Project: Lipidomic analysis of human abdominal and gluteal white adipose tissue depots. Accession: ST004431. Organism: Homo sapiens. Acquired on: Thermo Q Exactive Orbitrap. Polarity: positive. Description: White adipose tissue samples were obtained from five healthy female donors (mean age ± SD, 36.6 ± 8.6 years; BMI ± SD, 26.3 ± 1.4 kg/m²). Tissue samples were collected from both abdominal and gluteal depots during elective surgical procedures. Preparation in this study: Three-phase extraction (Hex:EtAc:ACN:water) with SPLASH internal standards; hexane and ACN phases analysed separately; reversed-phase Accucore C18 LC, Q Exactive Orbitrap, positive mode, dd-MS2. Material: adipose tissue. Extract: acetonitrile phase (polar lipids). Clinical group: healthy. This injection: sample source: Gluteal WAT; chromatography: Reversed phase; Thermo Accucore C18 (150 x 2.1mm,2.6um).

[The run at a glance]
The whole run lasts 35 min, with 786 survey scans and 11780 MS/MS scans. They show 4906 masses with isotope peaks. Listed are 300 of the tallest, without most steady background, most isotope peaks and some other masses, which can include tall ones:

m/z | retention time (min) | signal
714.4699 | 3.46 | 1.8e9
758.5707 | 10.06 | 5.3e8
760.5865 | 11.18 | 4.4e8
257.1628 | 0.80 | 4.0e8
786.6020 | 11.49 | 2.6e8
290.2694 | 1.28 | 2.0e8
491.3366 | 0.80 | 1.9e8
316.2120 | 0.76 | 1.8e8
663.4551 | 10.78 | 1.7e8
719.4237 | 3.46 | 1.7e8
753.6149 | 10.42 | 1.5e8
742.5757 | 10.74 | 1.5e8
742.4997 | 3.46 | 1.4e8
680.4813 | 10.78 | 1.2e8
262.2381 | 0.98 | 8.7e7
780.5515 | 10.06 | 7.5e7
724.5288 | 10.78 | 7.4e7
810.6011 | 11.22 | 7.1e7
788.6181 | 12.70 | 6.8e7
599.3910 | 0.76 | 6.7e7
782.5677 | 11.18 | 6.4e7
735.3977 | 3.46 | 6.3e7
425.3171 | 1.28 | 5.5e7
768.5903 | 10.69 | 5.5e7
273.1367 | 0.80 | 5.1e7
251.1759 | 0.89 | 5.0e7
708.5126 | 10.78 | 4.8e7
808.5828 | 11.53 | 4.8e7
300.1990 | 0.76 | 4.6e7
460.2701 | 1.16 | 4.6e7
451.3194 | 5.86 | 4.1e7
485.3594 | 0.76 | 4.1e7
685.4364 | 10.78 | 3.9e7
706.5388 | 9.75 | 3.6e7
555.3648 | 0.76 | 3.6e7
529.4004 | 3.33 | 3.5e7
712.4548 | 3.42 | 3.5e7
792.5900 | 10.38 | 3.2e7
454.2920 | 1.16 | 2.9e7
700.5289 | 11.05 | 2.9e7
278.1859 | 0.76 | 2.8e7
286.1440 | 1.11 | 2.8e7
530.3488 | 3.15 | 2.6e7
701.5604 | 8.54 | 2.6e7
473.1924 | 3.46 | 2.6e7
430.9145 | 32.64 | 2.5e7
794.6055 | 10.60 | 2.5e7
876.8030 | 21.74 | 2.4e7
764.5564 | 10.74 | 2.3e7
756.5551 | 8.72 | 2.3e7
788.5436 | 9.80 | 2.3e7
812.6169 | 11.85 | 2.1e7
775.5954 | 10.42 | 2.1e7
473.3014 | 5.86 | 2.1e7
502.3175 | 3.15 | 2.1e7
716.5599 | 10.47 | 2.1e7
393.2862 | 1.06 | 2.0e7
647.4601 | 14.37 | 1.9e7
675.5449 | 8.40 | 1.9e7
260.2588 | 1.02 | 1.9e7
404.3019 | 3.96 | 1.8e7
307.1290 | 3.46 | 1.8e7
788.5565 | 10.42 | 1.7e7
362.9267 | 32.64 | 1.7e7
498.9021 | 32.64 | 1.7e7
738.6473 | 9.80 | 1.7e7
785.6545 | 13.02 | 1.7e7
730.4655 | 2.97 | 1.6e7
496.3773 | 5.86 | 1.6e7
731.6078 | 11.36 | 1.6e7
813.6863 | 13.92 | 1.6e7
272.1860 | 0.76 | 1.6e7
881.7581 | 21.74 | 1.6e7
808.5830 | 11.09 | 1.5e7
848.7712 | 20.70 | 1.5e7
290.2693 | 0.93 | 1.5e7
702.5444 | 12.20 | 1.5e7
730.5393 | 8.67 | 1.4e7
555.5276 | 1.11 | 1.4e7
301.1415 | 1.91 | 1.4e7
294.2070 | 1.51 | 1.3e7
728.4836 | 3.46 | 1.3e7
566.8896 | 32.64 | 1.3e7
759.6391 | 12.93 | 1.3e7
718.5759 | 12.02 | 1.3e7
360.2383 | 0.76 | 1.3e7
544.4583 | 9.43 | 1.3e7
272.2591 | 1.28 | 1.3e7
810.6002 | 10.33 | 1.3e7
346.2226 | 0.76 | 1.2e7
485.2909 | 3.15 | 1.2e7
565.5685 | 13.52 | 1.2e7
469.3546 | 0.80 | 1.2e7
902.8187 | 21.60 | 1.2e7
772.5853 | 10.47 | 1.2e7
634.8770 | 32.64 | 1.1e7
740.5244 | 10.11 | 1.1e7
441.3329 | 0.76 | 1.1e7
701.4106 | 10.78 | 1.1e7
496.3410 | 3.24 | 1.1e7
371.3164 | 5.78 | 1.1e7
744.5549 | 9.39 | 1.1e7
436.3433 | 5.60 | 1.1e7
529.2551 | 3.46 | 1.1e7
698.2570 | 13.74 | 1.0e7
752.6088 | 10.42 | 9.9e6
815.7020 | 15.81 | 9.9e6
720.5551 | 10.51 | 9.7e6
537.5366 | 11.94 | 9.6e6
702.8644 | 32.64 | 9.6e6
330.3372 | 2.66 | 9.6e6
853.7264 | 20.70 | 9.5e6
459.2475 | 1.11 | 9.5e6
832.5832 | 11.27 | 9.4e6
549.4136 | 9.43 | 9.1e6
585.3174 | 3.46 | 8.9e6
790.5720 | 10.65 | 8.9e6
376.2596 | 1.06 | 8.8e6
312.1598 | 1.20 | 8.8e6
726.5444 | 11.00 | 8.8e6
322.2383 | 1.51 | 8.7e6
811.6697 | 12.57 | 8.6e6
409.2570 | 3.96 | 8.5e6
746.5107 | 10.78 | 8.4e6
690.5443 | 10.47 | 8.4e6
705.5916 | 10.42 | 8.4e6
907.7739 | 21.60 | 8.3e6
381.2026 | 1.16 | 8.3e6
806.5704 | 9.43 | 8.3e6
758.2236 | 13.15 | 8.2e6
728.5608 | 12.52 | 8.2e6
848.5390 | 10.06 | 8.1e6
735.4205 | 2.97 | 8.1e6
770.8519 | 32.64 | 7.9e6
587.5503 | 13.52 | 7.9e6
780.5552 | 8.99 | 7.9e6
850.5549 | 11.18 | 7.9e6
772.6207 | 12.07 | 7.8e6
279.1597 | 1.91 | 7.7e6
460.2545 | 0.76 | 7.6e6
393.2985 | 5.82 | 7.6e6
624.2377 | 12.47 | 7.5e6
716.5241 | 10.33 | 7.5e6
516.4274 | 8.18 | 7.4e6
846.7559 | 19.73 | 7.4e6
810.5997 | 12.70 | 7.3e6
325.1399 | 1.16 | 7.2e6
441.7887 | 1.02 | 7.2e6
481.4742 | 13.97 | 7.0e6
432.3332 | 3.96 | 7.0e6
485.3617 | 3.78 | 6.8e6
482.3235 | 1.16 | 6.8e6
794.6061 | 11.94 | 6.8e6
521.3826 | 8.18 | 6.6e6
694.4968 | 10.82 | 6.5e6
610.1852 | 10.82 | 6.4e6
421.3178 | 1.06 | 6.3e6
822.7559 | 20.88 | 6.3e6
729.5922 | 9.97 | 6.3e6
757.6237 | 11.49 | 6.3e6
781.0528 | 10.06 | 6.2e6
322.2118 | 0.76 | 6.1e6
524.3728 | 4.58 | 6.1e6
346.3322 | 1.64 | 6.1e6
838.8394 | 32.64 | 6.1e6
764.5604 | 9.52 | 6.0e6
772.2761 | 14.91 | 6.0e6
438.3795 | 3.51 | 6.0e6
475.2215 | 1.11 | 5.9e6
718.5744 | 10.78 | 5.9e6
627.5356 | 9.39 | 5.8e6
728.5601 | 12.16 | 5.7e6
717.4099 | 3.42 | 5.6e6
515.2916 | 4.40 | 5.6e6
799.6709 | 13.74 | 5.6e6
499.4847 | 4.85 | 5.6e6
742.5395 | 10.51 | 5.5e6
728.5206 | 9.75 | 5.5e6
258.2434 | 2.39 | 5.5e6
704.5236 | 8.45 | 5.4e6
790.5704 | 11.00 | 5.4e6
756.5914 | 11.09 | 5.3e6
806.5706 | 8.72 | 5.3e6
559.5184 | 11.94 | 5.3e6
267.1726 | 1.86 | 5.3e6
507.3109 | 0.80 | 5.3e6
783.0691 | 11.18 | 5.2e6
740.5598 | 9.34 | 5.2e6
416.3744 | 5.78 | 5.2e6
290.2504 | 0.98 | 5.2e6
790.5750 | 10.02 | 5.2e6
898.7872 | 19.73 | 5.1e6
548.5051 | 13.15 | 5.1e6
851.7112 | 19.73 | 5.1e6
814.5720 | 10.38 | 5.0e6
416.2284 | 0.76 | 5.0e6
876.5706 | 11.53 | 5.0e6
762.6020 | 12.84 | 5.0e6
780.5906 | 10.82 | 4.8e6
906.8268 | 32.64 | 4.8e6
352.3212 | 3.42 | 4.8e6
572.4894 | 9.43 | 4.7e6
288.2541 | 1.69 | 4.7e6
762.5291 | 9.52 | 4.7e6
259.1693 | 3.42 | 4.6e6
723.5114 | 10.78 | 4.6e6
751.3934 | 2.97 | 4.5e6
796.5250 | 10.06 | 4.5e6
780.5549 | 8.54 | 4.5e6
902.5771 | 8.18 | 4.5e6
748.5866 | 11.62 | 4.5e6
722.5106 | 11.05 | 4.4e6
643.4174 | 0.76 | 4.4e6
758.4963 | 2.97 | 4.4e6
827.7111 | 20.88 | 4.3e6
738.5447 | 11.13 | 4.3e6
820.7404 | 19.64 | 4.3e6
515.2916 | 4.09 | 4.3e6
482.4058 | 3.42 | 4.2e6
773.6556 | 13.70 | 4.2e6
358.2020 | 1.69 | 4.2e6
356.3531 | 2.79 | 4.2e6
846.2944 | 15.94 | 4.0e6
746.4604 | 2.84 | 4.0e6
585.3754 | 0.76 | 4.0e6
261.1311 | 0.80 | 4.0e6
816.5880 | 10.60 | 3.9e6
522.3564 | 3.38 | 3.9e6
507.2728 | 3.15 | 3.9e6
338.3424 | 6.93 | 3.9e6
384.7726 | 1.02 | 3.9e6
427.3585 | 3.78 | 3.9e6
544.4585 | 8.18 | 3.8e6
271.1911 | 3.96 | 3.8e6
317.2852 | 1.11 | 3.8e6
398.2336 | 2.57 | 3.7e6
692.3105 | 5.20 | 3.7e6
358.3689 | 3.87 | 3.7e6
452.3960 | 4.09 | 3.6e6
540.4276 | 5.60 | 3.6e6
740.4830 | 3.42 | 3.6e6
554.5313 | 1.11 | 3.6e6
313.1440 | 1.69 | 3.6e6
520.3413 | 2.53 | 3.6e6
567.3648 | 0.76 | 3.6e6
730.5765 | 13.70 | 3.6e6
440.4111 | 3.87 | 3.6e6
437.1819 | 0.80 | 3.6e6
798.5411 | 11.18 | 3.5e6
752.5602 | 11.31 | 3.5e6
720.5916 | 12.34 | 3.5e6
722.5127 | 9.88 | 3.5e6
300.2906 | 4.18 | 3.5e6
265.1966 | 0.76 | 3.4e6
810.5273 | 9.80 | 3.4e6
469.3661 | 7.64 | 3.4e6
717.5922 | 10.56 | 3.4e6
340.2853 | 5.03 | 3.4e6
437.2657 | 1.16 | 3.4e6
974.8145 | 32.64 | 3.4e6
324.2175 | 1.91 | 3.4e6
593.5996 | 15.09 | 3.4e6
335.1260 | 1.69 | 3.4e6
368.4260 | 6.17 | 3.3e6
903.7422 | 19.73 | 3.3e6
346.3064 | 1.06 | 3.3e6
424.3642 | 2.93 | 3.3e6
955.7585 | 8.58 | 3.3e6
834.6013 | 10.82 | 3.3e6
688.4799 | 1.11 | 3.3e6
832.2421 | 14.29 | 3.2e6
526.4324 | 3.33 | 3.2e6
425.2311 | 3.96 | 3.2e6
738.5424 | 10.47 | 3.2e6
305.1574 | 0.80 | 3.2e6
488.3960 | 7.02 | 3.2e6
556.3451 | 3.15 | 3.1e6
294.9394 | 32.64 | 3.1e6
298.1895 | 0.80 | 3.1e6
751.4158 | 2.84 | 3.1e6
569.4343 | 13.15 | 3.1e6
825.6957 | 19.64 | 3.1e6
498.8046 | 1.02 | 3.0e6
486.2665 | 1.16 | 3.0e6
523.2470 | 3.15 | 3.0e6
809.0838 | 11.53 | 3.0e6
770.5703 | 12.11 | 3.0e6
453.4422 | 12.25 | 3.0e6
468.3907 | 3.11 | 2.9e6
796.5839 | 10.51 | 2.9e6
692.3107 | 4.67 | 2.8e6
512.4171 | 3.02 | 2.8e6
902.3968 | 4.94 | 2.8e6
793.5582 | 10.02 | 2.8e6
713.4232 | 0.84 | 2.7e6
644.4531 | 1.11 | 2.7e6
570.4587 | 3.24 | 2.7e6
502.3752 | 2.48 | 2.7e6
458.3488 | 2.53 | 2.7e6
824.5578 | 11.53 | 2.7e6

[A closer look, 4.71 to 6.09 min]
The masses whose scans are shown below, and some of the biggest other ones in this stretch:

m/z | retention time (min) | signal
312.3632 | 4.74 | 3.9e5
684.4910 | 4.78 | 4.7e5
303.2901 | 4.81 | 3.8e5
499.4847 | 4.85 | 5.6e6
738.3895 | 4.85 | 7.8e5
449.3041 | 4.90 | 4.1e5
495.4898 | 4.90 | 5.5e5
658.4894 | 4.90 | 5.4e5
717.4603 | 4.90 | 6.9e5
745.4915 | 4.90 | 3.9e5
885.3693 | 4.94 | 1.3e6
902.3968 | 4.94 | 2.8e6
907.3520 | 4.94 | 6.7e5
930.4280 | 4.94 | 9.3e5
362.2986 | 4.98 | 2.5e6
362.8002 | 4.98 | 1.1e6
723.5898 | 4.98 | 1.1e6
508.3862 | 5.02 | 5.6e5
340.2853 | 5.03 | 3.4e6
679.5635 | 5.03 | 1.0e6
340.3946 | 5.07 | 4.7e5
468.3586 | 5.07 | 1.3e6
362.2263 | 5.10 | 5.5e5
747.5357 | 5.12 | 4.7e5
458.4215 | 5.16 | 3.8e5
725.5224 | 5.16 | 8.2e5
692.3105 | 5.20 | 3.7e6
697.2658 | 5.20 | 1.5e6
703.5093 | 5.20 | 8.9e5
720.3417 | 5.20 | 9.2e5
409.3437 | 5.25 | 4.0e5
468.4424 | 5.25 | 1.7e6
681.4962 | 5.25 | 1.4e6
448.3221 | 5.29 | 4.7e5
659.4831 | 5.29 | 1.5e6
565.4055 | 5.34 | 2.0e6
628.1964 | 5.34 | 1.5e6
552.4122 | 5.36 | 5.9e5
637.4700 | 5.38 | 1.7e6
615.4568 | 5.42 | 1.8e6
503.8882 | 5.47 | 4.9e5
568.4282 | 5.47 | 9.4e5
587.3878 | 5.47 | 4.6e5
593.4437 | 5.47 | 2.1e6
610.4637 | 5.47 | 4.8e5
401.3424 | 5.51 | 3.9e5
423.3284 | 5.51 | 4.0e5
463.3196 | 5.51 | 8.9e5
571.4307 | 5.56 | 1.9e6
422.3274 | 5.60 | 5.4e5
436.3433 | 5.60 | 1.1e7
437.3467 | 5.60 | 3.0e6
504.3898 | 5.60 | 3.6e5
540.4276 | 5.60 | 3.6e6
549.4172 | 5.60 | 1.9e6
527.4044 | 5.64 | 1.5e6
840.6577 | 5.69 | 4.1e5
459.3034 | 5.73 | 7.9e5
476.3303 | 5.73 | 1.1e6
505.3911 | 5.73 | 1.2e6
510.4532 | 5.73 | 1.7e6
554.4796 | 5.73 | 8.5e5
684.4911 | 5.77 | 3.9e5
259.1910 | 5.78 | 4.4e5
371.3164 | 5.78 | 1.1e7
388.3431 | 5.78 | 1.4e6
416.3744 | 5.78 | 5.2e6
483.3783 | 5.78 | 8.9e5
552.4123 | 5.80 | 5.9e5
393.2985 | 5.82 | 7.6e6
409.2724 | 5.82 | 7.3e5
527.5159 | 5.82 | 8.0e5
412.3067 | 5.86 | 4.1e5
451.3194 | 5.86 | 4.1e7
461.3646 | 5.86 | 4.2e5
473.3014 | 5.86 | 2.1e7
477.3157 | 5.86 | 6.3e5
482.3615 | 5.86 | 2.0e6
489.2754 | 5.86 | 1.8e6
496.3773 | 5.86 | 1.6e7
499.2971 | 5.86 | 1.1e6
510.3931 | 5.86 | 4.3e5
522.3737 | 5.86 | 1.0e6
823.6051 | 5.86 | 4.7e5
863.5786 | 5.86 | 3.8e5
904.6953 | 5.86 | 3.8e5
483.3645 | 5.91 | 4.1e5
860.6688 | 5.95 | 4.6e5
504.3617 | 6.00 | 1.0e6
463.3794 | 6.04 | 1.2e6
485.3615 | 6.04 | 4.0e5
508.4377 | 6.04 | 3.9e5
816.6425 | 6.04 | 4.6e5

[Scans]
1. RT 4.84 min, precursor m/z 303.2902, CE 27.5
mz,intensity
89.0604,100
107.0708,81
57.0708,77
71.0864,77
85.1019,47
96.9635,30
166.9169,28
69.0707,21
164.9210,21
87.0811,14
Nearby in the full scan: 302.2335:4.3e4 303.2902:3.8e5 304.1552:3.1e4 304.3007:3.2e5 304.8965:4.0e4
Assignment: Likely formula C18H38O3 ([M+H]+, ion C18H39O3+). Likely class: Organooxygen compounds.
Possible structures for C18H38O3 [M+H]+ (probability): 2-(2-tetradecoxyethoxy)ethanol, CCCCCCCCCCCCCCOCCOCCO: 49% | not listed: 51%
Peak assignments: m/z 57.0708 C4H9+ | m/z 69.0707 C5H9+ | m/z 71.0864 C5H11+ | m/z 85.1019 C6H13+ | m/z 87.0811 C5H11O+ | m/z 107.0708 C4H11O3+ (C14H28 lost)

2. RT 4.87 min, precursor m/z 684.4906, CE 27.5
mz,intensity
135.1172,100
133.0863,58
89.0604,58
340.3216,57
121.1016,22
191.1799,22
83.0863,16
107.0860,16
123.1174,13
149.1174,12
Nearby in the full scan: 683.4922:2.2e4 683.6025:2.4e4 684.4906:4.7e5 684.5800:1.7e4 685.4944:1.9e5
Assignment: Tentative composition C34H70NO12+.
Peak assignments: m/z 83.0863 C6H11+ | m/z 89.0604 C4H9O2+ | m/z 107.0860 C8H11+ | m/z 121.1016 C9H13+ | m/z 123.1174 C9H15+ | m/z 133.0863 C6H13O3+ | m/z 135.1172 C10H15+ | m/z 149.1174 C7H17O3+ | m/z 191.1799 C14H23+ | m/z 340.3216 C21H42NO2+

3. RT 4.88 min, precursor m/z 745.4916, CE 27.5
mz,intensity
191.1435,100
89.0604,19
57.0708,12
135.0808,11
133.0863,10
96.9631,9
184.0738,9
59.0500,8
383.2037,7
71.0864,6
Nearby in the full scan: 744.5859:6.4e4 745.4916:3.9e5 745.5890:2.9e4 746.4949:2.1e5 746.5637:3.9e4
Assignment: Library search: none. Candidate ion formulas, none certain: C43H69O10+, score 0.19; C35H75N2O10P2+, score 0.12. Low-mass fragments fit 135.0808 C9H11O+, 133.0863 C6H13O3+, 89.0604 C4H9O2+. Possible markers: 89.0604 (polyethylene glycol unit).

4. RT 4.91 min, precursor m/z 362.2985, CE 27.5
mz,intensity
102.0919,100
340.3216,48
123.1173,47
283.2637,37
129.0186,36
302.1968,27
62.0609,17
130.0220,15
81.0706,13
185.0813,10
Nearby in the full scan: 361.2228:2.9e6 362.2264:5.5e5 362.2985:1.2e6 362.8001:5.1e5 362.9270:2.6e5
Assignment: Reads as multiply charged ion. This ion alone may not settle the call.

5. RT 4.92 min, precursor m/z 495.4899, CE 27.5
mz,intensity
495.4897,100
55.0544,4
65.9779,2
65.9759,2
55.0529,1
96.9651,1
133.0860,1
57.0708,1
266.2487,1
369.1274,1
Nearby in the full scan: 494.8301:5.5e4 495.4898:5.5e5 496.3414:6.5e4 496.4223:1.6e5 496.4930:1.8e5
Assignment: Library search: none. No formula scored well. Low-mass fragments fit 133.0860 C6H13O3+, 55.0544 C4H7+.

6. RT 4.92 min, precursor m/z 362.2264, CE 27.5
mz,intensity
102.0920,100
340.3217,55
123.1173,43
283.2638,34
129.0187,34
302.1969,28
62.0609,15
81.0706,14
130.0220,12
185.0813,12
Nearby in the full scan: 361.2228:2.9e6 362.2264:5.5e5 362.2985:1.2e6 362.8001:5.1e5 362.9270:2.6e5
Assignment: Ion formula C18H33O7+; adduct and structure open. The selected precursor is its M+1 isotope peak. The spectrum may be mixed.

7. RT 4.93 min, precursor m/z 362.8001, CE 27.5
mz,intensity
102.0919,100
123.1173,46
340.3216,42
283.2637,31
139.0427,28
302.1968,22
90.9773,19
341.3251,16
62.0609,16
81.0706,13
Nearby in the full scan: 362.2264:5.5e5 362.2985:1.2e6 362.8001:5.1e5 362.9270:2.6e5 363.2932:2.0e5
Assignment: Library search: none. No formula scored well. Low-mass fragments fit 123.1173 C9H15+, 102.0919 C5H12NO+, 81.0706 C6H9+. The spectrum may be mixed.

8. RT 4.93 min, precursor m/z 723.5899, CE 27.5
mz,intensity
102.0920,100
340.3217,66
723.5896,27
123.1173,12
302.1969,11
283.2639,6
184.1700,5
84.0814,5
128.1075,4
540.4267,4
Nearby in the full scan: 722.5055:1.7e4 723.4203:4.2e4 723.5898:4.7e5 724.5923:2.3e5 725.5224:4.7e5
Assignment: Likely formula C42H78N2O7 ([M+H]+, ion C42H79N2O7+).
Possible structures for C42H78N2O7 [M+H]+ (probability): CCCCCCCCCCCCCCCC(=O)OCCN1C(C)(C)CC(OC(=O)CCC(=O)OC2CC(C)(C)N(CCO)C(C)(C)C2)CC1(C)C (in silico): 19% | not listed: 81%
Peak assignments: m/z 84.0814 C5H10N+ | m/z 102.0920 C5H12NO+ | m/z 123.1173 C9H15+ | m/z 128.1075 C7H14NO+ | m/z 184.1700 C11H22NO+ | m/z 283.2639 C18H35O2+ | m/z 302.1969 C15H28NO5+ | m/z 340.3217 C21H42NO2+ | m/z 723.5896 precursor

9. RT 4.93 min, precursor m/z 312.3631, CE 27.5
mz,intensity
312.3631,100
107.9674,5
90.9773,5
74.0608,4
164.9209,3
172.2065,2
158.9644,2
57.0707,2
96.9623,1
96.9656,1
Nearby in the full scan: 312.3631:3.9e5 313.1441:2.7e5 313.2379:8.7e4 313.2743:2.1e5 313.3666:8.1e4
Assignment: Tentative composition C21H46N+. The call may need more than this one scan.

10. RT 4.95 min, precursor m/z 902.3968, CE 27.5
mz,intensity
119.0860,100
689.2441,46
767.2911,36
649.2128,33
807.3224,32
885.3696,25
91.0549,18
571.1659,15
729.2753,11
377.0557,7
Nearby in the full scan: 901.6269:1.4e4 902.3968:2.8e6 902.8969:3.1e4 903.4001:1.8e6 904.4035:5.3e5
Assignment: Tentative composition C53H62NO8P2+. This ion alone may not settle the call.
Peak assignments: m/z 91.0549 C7H7+ | m/z 119.0860 C9H11+ | m/z 377.0557 C14H19O8P2+ | m/z 571.1659 C29H33O8P2+ | m/z 649.2128 C35H39O8P2+ | m/z 689.2441 C38H43O8P2+ | m/z 729.2753 C41H47O8P2+ (C12H15N lost) | m/z 767.2911 C44H49O8P2+ (C9H13N lost) | m/z 807.3224 C47H53O8P2+ (C6H9N lost) | m/z 885.3696 C53H59O8P2+ (NH3 lost)

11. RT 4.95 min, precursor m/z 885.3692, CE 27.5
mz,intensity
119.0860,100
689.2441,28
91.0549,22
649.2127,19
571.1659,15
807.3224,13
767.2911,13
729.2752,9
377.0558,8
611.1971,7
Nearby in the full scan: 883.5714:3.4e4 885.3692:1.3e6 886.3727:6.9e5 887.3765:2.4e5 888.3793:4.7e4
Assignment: Elutes with scan 10, and the two masses fit one molecule, C53H58O8P2, as [M+NH4]+ there and [M+H]+ here. Tentatively CC(C)(c1ccccc1)c1ccc(OP2(=O)OCC3(CO2)COP(=O)(Oc2ccc(C(C)(C)c4ccccc4)cc2C(C)(C)c2ccccc2)OC3)c(C(C)(C)c2ccccc2)c1 (C53H58O8P2, [M+H]+).
Possible structures for C53H58O8P2 [M+H]+ (probability): CC(C)(c1ccccc1)c1ccc(OP2(=O)OCC3(CO2)COP(=O)(Oc2ccc(C(C)(C)c4ccccc4)cc2C(C)(C)c2ccccc2)OC3)c(C(C)(C)c2ccccc2)c1: 57% | not listed: 43%
Peak assignments: m/z 91.0549 C7H7+ | m/z 119.0860 C9H11+ | m/z 377.0558 C14H19O8P2+ | m/z 571.1659 C29H33O8P2+ | m/z 611.1971 C32H37O8P2+ | m/z 649.2127 C35H39O8P2+ | m/z 689.2441 C38H43O8P2+ (C15H16 lost) | m/z 729.2752 C41H47O8P2+ (C12H12 lost) | m/z 767.2911 C44H49O8P2+ (C9H10 lost) | m/z 807.3224 C47H53O8P2+ (C6H6 lost)

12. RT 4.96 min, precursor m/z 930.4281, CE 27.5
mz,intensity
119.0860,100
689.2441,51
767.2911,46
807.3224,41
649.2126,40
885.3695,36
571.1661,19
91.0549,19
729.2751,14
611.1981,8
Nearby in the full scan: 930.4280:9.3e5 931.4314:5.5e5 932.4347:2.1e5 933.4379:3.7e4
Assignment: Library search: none. No formula scored well. Losses from the precursor: C2H7N to 885.3695. Low-mass fragments fit 119.0860 C9H11+, 91.0549 C7H7+. Possible markers: 91.0549 (benzyl or tropylium).

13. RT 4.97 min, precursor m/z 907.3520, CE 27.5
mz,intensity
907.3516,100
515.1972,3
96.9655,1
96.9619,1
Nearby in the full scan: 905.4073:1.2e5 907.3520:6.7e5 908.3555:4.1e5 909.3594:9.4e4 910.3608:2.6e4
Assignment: Comes out with scan 11, and together they fit one molecule, C53H58O8P2, as [M+H]+ there and [M+Na]+ here. Tentatively CC(C)(c1ccccc1)c1ccc(OP2(=O)OCC3(CO2)COP(=O)(Oc2ccc(C(C)(C)c4ccccc4)cc2C(C)(C)c2ccccc2)OC3)c(C(C)(C)c2ccccc2)c1 (C53H58O8P2, [M+Na]+). This ion alone may not settle the call.

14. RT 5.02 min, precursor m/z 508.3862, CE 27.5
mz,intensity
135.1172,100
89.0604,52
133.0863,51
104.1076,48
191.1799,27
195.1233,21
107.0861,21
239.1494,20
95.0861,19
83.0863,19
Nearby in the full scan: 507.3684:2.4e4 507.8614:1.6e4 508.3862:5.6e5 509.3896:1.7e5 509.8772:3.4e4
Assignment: Tentative composition C26H54NO8+. This scan alone may not settle the call.
Peak assignments: m/z 83.0863 C6H11+ | m/z 89.0604 C4H9O2+ | m/z 95.0861 C7H11+ | m/z 107.0861 C8H11+ | m/z 133.0863 C6H13O3+ | m/z 135.1172 C10H15+ | m/z 191.1799 C14H23+ | m/z 195.1233 C8H19O5+ | m/z 239.1494 C10H23O6+

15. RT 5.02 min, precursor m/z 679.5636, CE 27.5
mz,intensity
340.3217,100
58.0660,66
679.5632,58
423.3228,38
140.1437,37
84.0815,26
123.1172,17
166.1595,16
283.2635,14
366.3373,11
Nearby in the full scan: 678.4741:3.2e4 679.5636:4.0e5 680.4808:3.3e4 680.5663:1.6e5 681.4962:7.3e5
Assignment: Likely formula C40H74N2O6 ([M+H]+, ion C40H75N2O6+).
Peak assignments: m/z 58.0660 C3H8N+ | m/z 84.0815 C5H10N+ | m/z 123.1172 C9H15+ | m/z 140.1437 C9H18N+ | m/z 166.1595 C11H20N+ | m/z 283.2635 C18H35O2+ | m/z 340.3217 C21H42NO2+ | m/z 366.3373 C23H44NO2+ | m/z 423.3228 C24H43N2O4+ | m/z 679.5632 precursor

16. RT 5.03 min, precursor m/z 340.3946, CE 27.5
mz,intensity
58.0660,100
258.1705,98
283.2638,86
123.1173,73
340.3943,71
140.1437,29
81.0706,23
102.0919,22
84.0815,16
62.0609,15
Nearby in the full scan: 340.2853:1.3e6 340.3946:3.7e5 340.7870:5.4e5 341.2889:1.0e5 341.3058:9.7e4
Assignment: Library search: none. No formula scored well. Low-mass fragments fit 140.1437 C9H18N+, 123.1173 C9H15+, 102.0919 C5H12NO+, 84.0815 C5H10N+, 81.0706 C6H9+. Possible markers: 84.0815 (lysine or pipecolate immonium). The spectrum may be mixed.

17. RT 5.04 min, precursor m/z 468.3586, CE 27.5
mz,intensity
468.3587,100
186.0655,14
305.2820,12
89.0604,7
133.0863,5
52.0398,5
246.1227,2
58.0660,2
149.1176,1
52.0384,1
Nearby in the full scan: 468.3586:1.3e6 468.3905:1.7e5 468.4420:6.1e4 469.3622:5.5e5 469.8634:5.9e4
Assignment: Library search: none. No formula scored well. Low-mass fragments fit 149.1176 C7H17O3+, 133.0863 C6H13O3+, 89.0604 C4H9O2+. Possible markers: 133.0863 (polyethylene glycol unit), 89.0604 (polyethylene glycol unit).

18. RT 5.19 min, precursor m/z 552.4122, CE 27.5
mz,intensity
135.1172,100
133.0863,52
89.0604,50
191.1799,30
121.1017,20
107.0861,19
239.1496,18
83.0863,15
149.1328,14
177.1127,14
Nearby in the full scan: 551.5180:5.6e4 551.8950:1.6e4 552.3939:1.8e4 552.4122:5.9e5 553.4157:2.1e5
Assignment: Tentative composition C28H58NO9+.
Peak assignments: m/z 83.0863 C6H11+ | m/z 89.0604 C4H9O2+ | m/z 107.0861 C8H11+ | m/z 121.1017 C9H13+ | m/z 133.0863 C6H13O3+ | m/z 135.1172 C10H15+ | m/z 149.1328 C11H17+ | m/z 177.1127 C8H17O4+ | m/z 191.1799 C14H23+ | m/z 239.1496 C10H23O6+

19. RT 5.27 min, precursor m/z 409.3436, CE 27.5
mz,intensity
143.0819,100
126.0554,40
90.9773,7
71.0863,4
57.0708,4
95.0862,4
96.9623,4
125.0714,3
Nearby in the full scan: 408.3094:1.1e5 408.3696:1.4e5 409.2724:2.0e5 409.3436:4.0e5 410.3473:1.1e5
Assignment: Likely formula C24H44N2O3 ([M+H]+, ion C24H45N2O3+).
Possible structures for C24H44N2O3 [M+H]+ (probability): N-[2-(2,5-dioxopyrrolidin-1-yl)ethyl]octadecanamide, CCCCCCCCCCCCCCCCCC(=O)NCCN1C(=O)CCC1=O: 49% | not listed: 51%
Peak assignments: m/z 71.0863 C5H11+ | m/z 126.0554 C6H8NO2+ | m/z 143.0819 C6H11N2O2+

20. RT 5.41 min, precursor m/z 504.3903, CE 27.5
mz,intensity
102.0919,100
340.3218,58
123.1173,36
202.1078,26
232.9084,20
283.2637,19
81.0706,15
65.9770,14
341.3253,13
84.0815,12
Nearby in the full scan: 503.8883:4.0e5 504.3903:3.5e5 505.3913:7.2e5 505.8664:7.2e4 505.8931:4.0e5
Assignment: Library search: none. No formula scored well. Low-mass fragments fit 123.1173 C9H15+, 102.0919 C5H12NO+, 84.0815 C5H10N+, 81.0706 C6H9+.

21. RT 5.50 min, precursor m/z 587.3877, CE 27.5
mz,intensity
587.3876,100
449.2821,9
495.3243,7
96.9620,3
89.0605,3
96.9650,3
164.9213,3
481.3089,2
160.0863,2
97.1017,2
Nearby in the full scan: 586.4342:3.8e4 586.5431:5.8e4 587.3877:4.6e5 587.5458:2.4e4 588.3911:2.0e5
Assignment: Likely formula C40H52O2 ([M+Na]+, ion C40H52NaO2+). Likely class: Prenol lipids. This ion alone may not settle the call.
Peak assignments: m/z 97.1017 C7H13+ | m/z 449.2821 C31H38NaO+ (C9H14O lost) | m/z 481.3089 C32H42NaO2+ (C8H10 lost) | m/z 495.3243 C33H44NaO2+ (C7H8 lost) | m/z 587.3876 precursor

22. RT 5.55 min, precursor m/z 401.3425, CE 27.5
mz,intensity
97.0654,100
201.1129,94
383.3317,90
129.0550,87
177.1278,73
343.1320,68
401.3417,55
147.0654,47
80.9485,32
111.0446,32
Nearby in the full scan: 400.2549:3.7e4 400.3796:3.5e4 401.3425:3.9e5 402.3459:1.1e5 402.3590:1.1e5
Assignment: Likely formula C27H44O2 ([M+H]+, ion C27H45O2+). Likely class: Steroids and steroid derivatives.
Possible structures for C27H44O2 [M+H]+ (probability): 7-alpha-hydroxy-4-cholesten-3-one, CC(C)CCCC(C)C1CCC2C3C(O)CC4=CC(=O)CCC4(C)C3CCC12C: 18% | CC(C)CCCC(C)C1CCC2C3C(O)CC4=CCC(=O)CC4(C)C3CCC12C: 10% | CC(C)CCCC(C)C1CC(O)C2C3CC=C4CC(=O)CCC4(C)C3CCC12C: 8% | CC(C)CCCC(C)C1CCC2C3CC(O)C4=CC(O)=CCC4(C)C3CCC12C: 6% | not listed: 58%
Peak assignments: m/z 97.0654 C6H9O+ | m/z 111.0446 C6H7O2+ | m/z 177.1278 C12H17O+ | m/z 383.3317 C27H43O+ (H2O lost) | m/z 401.3417 precursor

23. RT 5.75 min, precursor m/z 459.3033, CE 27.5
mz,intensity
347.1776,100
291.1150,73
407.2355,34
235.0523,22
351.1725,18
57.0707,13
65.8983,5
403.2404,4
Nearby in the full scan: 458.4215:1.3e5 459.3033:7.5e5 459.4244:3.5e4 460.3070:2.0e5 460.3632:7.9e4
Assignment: Tentatively bis(2,4-ditert-butylphenyl) hydrogen phosphite, CC(C)(C)c1ccc(OP(O)Oc2ccc(C(C)(C)C)cc2C(C)(C)C)c(C(C)(C)C)c1 (C28H43O3P, [M+H]+). Likely class: Benzene and substituted derivatives.
Possible structures for C28H43O3P [M+H]+ (probability): bis(2,4-ditert-butylphenyl) hydrogen phosphite, CC(C)(C)c1ccc(OP(O)Oc2ccc(C(C)(C)C)cc2C(C)(C)C)c(C(C)(C)C)c1: 60% | not listed: 40%
Peak assignments: m/z 57.0707 C4H9+ | m/z 235.0523 C12H12O3P+ | m/z 291.1150 C16H20O3P+ (C12H24 lost) | m/z 347.1776 C20H28O3P+ (C8H16 lost) | m/z 403.2404 C24H36O3P+ (C4H8 lost)

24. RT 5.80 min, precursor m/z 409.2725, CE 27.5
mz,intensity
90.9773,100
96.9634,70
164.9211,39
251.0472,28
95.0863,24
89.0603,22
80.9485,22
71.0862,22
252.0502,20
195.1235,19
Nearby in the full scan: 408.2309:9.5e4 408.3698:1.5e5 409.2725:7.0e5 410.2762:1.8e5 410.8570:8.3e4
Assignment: Ion formula C22H42KO4+; adduct and structure open. This ion alone may not settle the call. Much of the strong signal is not assigned to this ion.

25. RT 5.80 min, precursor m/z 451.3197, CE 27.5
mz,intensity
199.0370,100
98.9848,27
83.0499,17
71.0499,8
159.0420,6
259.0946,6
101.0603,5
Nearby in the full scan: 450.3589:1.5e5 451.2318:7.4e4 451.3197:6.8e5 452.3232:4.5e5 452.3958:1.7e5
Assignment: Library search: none. No formula scored well. Low-mass fragments fit 83.0499 C5H7O+, 71.0499 C4H7O+.

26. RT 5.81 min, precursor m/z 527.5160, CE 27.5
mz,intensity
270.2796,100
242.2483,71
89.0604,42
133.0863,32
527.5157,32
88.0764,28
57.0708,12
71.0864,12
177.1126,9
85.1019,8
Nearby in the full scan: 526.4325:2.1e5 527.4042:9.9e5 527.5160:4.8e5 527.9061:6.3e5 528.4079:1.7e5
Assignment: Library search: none. No formula scored well. Low-mass fragments fit 133.0863 C6H13O3+, 89.0604 C4H9O2+, 88.0764 C4H10NO+, 85.1019 C6H13+, 71.0864 C5H11+. Possible markers: 133.0863 (polyethylene glycol unit), 89.0604 (polyethylene glycol unit). The spectrum may be mixed.

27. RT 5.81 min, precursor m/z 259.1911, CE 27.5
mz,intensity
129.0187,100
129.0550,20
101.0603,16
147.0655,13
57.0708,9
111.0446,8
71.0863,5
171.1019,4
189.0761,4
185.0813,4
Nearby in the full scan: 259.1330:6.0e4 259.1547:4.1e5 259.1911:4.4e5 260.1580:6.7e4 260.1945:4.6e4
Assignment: Likely formula C14H26O4 ([M+H]+, ion C14H27O4+). The spectrum may be mixed.

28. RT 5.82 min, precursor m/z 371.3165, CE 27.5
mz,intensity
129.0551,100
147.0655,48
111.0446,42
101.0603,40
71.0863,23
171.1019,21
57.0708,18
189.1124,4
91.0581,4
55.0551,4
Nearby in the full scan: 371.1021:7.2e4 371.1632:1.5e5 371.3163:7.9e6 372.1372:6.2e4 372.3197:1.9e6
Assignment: Elutes with scan 24, and the two masses fit one molecule, C22H42O4, as [M+K]+ there and [M+H]+ here. Neutral formula C22H42O4 ([M+H]+); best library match Di(2-ethylhexyl) adipate, SMILES C(CC)(CCCC)COC(=O)CCCCC(=O)OCC(CC)CCCC. Isomers are not excluded.
Peak assignments: m/z 55.0551 C4H7+ | m/z 57.0708 C4H9+ (*CCCC) | m/z 71.0863 C5H11+ | m/z 101.0603 C5H9O2+ | m/z 111.0446 C6H7O2+ | m/z 129.0551 C6H9O3+ | m/z 147.0655 C6H11O4+

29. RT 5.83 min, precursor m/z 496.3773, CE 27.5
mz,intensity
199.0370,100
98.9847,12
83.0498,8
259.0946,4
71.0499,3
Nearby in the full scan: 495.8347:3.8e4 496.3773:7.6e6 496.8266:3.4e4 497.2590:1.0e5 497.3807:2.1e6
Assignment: Tentative composition C27H55KNO4+. This ion alone may not settle the call.
Peak assignments: m/z 83.0498 C5H7O+ | m/z 98.9847 C2H4KO2+ | m/z 199.0370 C7H12KO4+

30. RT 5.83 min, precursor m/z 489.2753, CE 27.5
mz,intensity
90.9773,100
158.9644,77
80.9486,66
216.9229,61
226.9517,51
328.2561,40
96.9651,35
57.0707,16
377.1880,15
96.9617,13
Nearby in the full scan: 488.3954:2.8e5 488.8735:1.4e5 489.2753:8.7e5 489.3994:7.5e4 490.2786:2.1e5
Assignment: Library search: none. No formula scored well.

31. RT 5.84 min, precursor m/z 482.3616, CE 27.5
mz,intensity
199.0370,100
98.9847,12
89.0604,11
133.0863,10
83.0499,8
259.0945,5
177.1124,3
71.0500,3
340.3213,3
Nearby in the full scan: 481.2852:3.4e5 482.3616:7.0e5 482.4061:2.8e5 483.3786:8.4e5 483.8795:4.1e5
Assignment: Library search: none. Candidate ion formulas, none certain: C24H53NO6P+, score 0.69. If right, neutral C24H52NO6P, [M+H]+. If C24H53NO6P+: assigned product ions: 199.0370 C5H12O6P+, 98.9847 H4O4P+, 83.0499 C5H7O+.

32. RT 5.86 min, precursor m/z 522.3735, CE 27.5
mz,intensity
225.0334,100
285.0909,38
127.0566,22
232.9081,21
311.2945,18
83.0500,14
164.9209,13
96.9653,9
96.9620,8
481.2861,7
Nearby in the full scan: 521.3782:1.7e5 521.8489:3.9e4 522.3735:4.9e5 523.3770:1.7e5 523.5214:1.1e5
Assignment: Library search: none. Candidate ion formulas, none certain: C29H52N3O3S+, score 0.14. Low-mass fragments fit 83.0500 C5H7O+.

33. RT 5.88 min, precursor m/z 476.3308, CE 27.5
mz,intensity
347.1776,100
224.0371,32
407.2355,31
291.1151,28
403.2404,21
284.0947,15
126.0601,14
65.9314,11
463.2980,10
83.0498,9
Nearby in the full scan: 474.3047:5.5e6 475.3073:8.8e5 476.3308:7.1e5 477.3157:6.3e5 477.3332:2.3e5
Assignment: Elutes with scan 23, and the two masses fit one molecule, C28H43O3P, as [M+H]+ there and [M+NH4]+ here. The ion is then C28H47NO3P+.
Peak assignments: m/z 291.1151 C16H20O3P+ (C12H27N lost) | m/z 347.1776 C20H28O3P+ (C8H19N lost) | m/z 403.2404 C24H36O3P+ (C4H11N lost)

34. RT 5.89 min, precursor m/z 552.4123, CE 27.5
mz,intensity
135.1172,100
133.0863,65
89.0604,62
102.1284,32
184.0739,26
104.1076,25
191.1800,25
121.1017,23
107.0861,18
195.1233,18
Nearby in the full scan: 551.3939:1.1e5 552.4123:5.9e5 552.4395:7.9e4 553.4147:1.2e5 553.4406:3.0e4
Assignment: Tentative composition C28H58NO9+.
Peak assignments: m/z 89.0604 C4H9O2+ | m/z 107.0861 C8H11+ | m/z 121.1017 C9H13+ | m/z 133.0863 C6H13O3+ | m/z 135.1172 C10H15+ | m/z 191.1800 C14H23+ | m/z 195.1233 C8H19O5+

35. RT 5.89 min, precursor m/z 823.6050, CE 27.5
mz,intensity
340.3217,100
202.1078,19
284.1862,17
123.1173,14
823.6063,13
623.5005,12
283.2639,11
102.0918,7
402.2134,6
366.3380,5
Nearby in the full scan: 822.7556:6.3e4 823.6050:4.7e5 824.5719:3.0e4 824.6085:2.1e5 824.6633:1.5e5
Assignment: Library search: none. No formula scored well. Low-mass fragments fit 123.1173 C9H15+, 102.0918 C5H12NO+.

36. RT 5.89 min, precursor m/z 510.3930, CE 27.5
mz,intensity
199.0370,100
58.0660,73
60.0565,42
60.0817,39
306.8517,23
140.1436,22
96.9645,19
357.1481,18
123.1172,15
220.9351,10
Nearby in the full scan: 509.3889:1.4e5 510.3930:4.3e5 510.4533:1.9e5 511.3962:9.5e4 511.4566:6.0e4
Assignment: Tentative composition C26H57NO6P+.
Peak assignments: m/z 58.0660 C3H8N+ | m/z 60.0817 C3H10N+ | m/z 123.1172 C9H15+ | m/z 140.1436 C9H18N+ | m/z 199.0370 C5H12O6P+

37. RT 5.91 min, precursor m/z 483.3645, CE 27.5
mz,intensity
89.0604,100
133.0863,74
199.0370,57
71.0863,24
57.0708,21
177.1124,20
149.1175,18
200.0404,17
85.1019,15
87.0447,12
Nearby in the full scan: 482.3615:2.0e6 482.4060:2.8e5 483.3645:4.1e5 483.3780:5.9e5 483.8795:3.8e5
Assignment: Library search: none. No formula scored well. Low-mass fragments fit 149.1175 C7H17O3+, 133.0863 C6H13O3+, 89.0604 C4H9O2+, 87.0447 C4H7O2+, 85.1019 C6H13+, 71.0863 C5H11+. Possible markers: 133.0863 (polyethylene glycol unit), 89.0604 (polyethylene glycol unit). The spectrum may be mixed.

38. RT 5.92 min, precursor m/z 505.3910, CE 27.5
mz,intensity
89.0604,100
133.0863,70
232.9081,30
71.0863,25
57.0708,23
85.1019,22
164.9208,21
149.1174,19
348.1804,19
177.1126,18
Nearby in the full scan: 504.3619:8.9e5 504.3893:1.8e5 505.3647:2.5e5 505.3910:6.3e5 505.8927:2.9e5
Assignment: Reads as multiply charged ion. This ion alone may not settle the call.

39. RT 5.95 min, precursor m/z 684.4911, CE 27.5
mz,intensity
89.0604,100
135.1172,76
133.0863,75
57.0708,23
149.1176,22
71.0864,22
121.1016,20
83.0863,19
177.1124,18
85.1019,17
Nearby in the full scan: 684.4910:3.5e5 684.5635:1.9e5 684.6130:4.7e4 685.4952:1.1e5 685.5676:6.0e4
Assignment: Tentative composition C34H70NO12+.
Possible structures for C34H66O12 [M+NH4]+ (probability): CC(C)CC(C)(C#CC(C)(CC(C)C)OCCOCCOCCOCCOCCO)OCCOCCOCCOCCOCCO: 35% | not listed: 65%
Peak assignments: m/z 57.0708 C4H9+ | m/z 71.0864 C5H11+ | m/z 83.0863 C6H11+ | m/z 85.1019 C6H13+ | m/z 89.0604 C4H9O2+ | m/z 121.1016 C9H13+ | m/z 133.0863 C6H13O3+ | m/z 135.1172 C10H15+ | m/z 149.1176 C7H17O3+ | m/z 177.1124 C8H17O4+

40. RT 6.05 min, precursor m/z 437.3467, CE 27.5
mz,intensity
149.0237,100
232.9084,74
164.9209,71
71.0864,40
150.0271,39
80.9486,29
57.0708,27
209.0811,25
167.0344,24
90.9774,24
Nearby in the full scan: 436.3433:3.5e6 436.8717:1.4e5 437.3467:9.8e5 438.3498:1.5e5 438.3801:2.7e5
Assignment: Ion formula C26H46NO4+; adduct and structure open. The selected precursor is its M+1 isotope peak.

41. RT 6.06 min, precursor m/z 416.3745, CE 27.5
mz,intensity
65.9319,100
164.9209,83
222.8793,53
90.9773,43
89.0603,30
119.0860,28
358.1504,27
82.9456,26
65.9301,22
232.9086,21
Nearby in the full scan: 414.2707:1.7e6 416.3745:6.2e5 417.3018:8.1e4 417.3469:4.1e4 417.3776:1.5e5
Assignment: Tentative composition C24H50NO4+. The call may need more than this one scan. Much of the strong signal is not assigned to this ion.

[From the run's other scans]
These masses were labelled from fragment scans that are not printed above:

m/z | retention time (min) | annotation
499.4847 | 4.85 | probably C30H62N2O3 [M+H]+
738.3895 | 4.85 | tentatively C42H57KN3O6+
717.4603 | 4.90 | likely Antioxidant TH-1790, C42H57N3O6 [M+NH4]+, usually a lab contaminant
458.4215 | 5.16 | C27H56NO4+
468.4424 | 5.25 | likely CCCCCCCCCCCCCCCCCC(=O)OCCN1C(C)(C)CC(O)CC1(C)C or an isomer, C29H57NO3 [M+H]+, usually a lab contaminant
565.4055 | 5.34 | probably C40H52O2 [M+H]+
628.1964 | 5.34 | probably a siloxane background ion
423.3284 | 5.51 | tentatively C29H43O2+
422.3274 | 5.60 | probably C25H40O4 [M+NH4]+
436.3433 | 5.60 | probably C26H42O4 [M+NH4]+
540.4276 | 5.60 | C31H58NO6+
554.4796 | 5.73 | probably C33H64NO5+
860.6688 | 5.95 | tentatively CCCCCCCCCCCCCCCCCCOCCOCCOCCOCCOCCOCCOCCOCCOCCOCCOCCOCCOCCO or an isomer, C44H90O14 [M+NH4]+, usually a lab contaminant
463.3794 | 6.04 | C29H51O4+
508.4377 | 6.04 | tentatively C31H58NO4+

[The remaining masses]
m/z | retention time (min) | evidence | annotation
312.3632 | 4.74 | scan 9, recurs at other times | tentatively C21H46N+ (perhaps background, or a peak's tail)
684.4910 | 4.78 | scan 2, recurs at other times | tentatively C34H70NO12+ (perhaps background, or a peak's tail)
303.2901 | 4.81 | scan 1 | probably C18H38O3 [M+H]+
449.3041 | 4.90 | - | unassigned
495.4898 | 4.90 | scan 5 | unassigned
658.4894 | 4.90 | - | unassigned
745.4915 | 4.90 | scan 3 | unassigned
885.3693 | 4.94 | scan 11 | tentatively CC(C)(c1ccccc1)c1ccc(OP2(=O)OCC3(CO2)COP(=O)(Oc2ccc(C(C)(C)c4ccccc4)cc2C(C)(C)c2ccccc2)OC3)c(C(C)(C)c2ccccc2)c1, C53H58O8P2 [M+H]+, usually a lab contaminant
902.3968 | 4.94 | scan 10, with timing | probably [M+NH4]+ of the molecule that gives 885.3693 (C53H58O8P2), usually a lab contaminant
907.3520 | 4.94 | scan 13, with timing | probably [M+Na]+ of the molecule that gives 885.3693 (C53H58O8P2), usually a lab contaminant
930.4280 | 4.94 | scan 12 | unassigned
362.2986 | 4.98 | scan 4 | probably a multiply charged ion
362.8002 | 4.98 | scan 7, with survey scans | probably an isotope peak of 362.2986
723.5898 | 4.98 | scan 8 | probably C42H78N2O7 [M+H]+
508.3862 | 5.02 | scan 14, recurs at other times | tentatively C26H54NO8+ (perhaps background, or a peak's tail)
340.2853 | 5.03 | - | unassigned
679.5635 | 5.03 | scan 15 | probably C40H74N2O6 [M+H]+
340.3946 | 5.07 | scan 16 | unassigned
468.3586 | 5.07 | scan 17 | unassigned
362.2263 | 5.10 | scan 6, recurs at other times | perhaps an isotope peak of C18H33O7+ (perhaps background, or a peak's tail)
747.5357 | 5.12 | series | likely an ethoxylated polymer, in a series 44.026 Da apart in neutral mass
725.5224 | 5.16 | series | likely an ethoxylated polymer, in a series 44.026 Da apart in neutral mass
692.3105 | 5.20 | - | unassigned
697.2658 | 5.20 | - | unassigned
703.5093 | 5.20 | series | likely an ethoxylated polymer, in a series 44.026 Da apart in neutral mass
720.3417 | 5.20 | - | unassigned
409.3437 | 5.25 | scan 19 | probably C24H44N2O3 [M+H]+
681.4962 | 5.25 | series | likely an ethoxylated polymer, in a series 44.026 Da apart in neutral mass
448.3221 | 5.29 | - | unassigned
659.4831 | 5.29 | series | likely an ethoxylated polymer, in a series 44.026 Da apart in neutral mass
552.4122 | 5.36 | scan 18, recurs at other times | tentatively C28H58NO9+ (perhaps background, or a peak's tail)
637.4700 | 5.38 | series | likely an ethoxylated polymer, in a series 44.026 Da apart in neutral mass
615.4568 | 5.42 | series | likely an ethoxylated polymer, in a series 44.026 Da apart in neutral mass
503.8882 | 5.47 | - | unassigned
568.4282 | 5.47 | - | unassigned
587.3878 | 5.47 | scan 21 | probably C40H52O2 [M+Na]+
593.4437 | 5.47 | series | likely an ethoxylated polymer, in a series 44.026 Da apart in neutral mass
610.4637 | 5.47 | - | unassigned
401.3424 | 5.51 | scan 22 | probably C27H44O2 [M+H]+
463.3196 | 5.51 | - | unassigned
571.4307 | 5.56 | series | likely an ethoxylated polymer, in a series 44.026 Da apart in neutral mass
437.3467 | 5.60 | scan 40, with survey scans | probably an isotope peak of 436.3433
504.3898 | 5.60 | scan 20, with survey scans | probably an isotope peak of 503.8882
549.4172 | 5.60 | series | likely an ethoxylated polymer, in a series 44.026 Da apart in neutral mass
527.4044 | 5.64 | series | likely an ethoxylated polymer, in a series 44.026 Da apart in neutral mass
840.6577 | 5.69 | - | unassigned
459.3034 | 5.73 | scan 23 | tentatively bis(2,4-ditert-butylphenyl) hydrogen phosphite, C28H43O3P [M+H]+, usually a lab contaminant
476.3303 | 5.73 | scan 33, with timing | probably [M+NH4]+ of the molecule that gives 459.3034 (C28H43O3P), usually a lab contaminant
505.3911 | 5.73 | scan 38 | probably a multiply charged ion, in a PEG-type series, so probably a contaminant
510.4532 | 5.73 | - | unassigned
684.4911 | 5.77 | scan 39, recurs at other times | tentatively C34H70NO12+ (perhaps background, or a peak's tail)
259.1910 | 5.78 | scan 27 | probably C14H26O4 [M+H]+ (the spectrum may be mixed)
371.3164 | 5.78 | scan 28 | putatively Di(2-ethylhexyl) adipate, C22H42O4 [M+H]+, usually a lab contaminant
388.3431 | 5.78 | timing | probably [M+NH4]+ of the molecule that gives 371.3164 (putatively Di(2-ethylhexyl) adipate), usually a lab contaminant
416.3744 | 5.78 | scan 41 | tentatively C24H50NO4+ (the spectrum may be mixed)
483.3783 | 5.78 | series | likely an ethoxylated polymer, in a series 44.026 Da apart in neutral mass
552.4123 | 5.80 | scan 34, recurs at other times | tentatively C28H58NO9+ (perhaps background, or a peak's tail)
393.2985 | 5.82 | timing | probably [M+Na]+ of the molecule that gives 371.3164 (putatively Di(2-ethylhexyl) adipate), usually a lab contaminant
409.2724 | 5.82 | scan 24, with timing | probably [M+K]+ of the molecule that gives 371.3164 (putatively Di(2-ethylhexyl) adipate), usually a lab contaminant
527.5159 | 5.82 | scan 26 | unassigned
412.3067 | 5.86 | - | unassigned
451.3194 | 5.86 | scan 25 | unassigned
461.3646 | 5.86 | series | likely an ethoxylated polymer, in a series 44.026 Da apart in neutral mass
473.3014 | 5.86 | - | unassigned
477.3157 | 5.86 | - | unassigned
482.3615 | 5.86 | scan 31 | unassigned
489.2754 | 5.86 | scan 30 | unassigned
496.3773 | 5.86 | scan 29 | tentatively C27H55KNO4+
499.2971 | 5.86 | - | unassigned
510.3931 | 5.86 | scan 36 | tentatively C26H57NO6P+
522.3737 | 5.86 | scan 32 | unassigned
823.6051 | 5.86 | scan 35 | unassigned
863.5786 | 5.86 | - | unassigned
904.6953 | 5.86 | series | likely an ethoxylated polymer, in a series 44.026 Da apart in neutral mass
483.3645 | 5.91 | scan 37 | unassigned
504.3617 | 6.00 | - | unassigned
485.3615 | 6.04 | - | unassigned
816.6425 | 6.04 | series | likely an ethoxylated polymer, in a series 44.026 Da apart in neutral mass

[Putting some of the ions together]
- At 4.94 min, 3 masses probably come from one molecule, tentatively CC(C)(c1ccccc1)c1ccc(OP2(=O)OCC3(CO2)COP(=O)(Oc2ccc(C(C)(C)c4ccccc4)cc2C(C)(C)c2ccccc2)OC3)c(C(C)(C)c2ccccc2)c1 (C53H58O8P2), usually a lab contaminant: 885.3693 [M+H]+, 907.3520 [M+Na]+ and 902.3968 [M+NH4]+.
- At 5.73 min, 2 masses probably come from one molecule, tentatively bis(2,4-ditert-butylphenyl) hydrogen phosphite (C28H43O3P), usually a lab contaminant: 459.3034 [M+H]+ and 476.3303 [M+NH4]+.
- At 5.78 min, 4 masses probably come from one molecule, putatively Di(2-ethylhexyl) adipate (C22H42O4), usually a lab contaminant: 371.3164 [M+H]+, 393.2985 [M+Na]+, 388.3431 [M+NH4]+ and 409.2724 [M+K]+.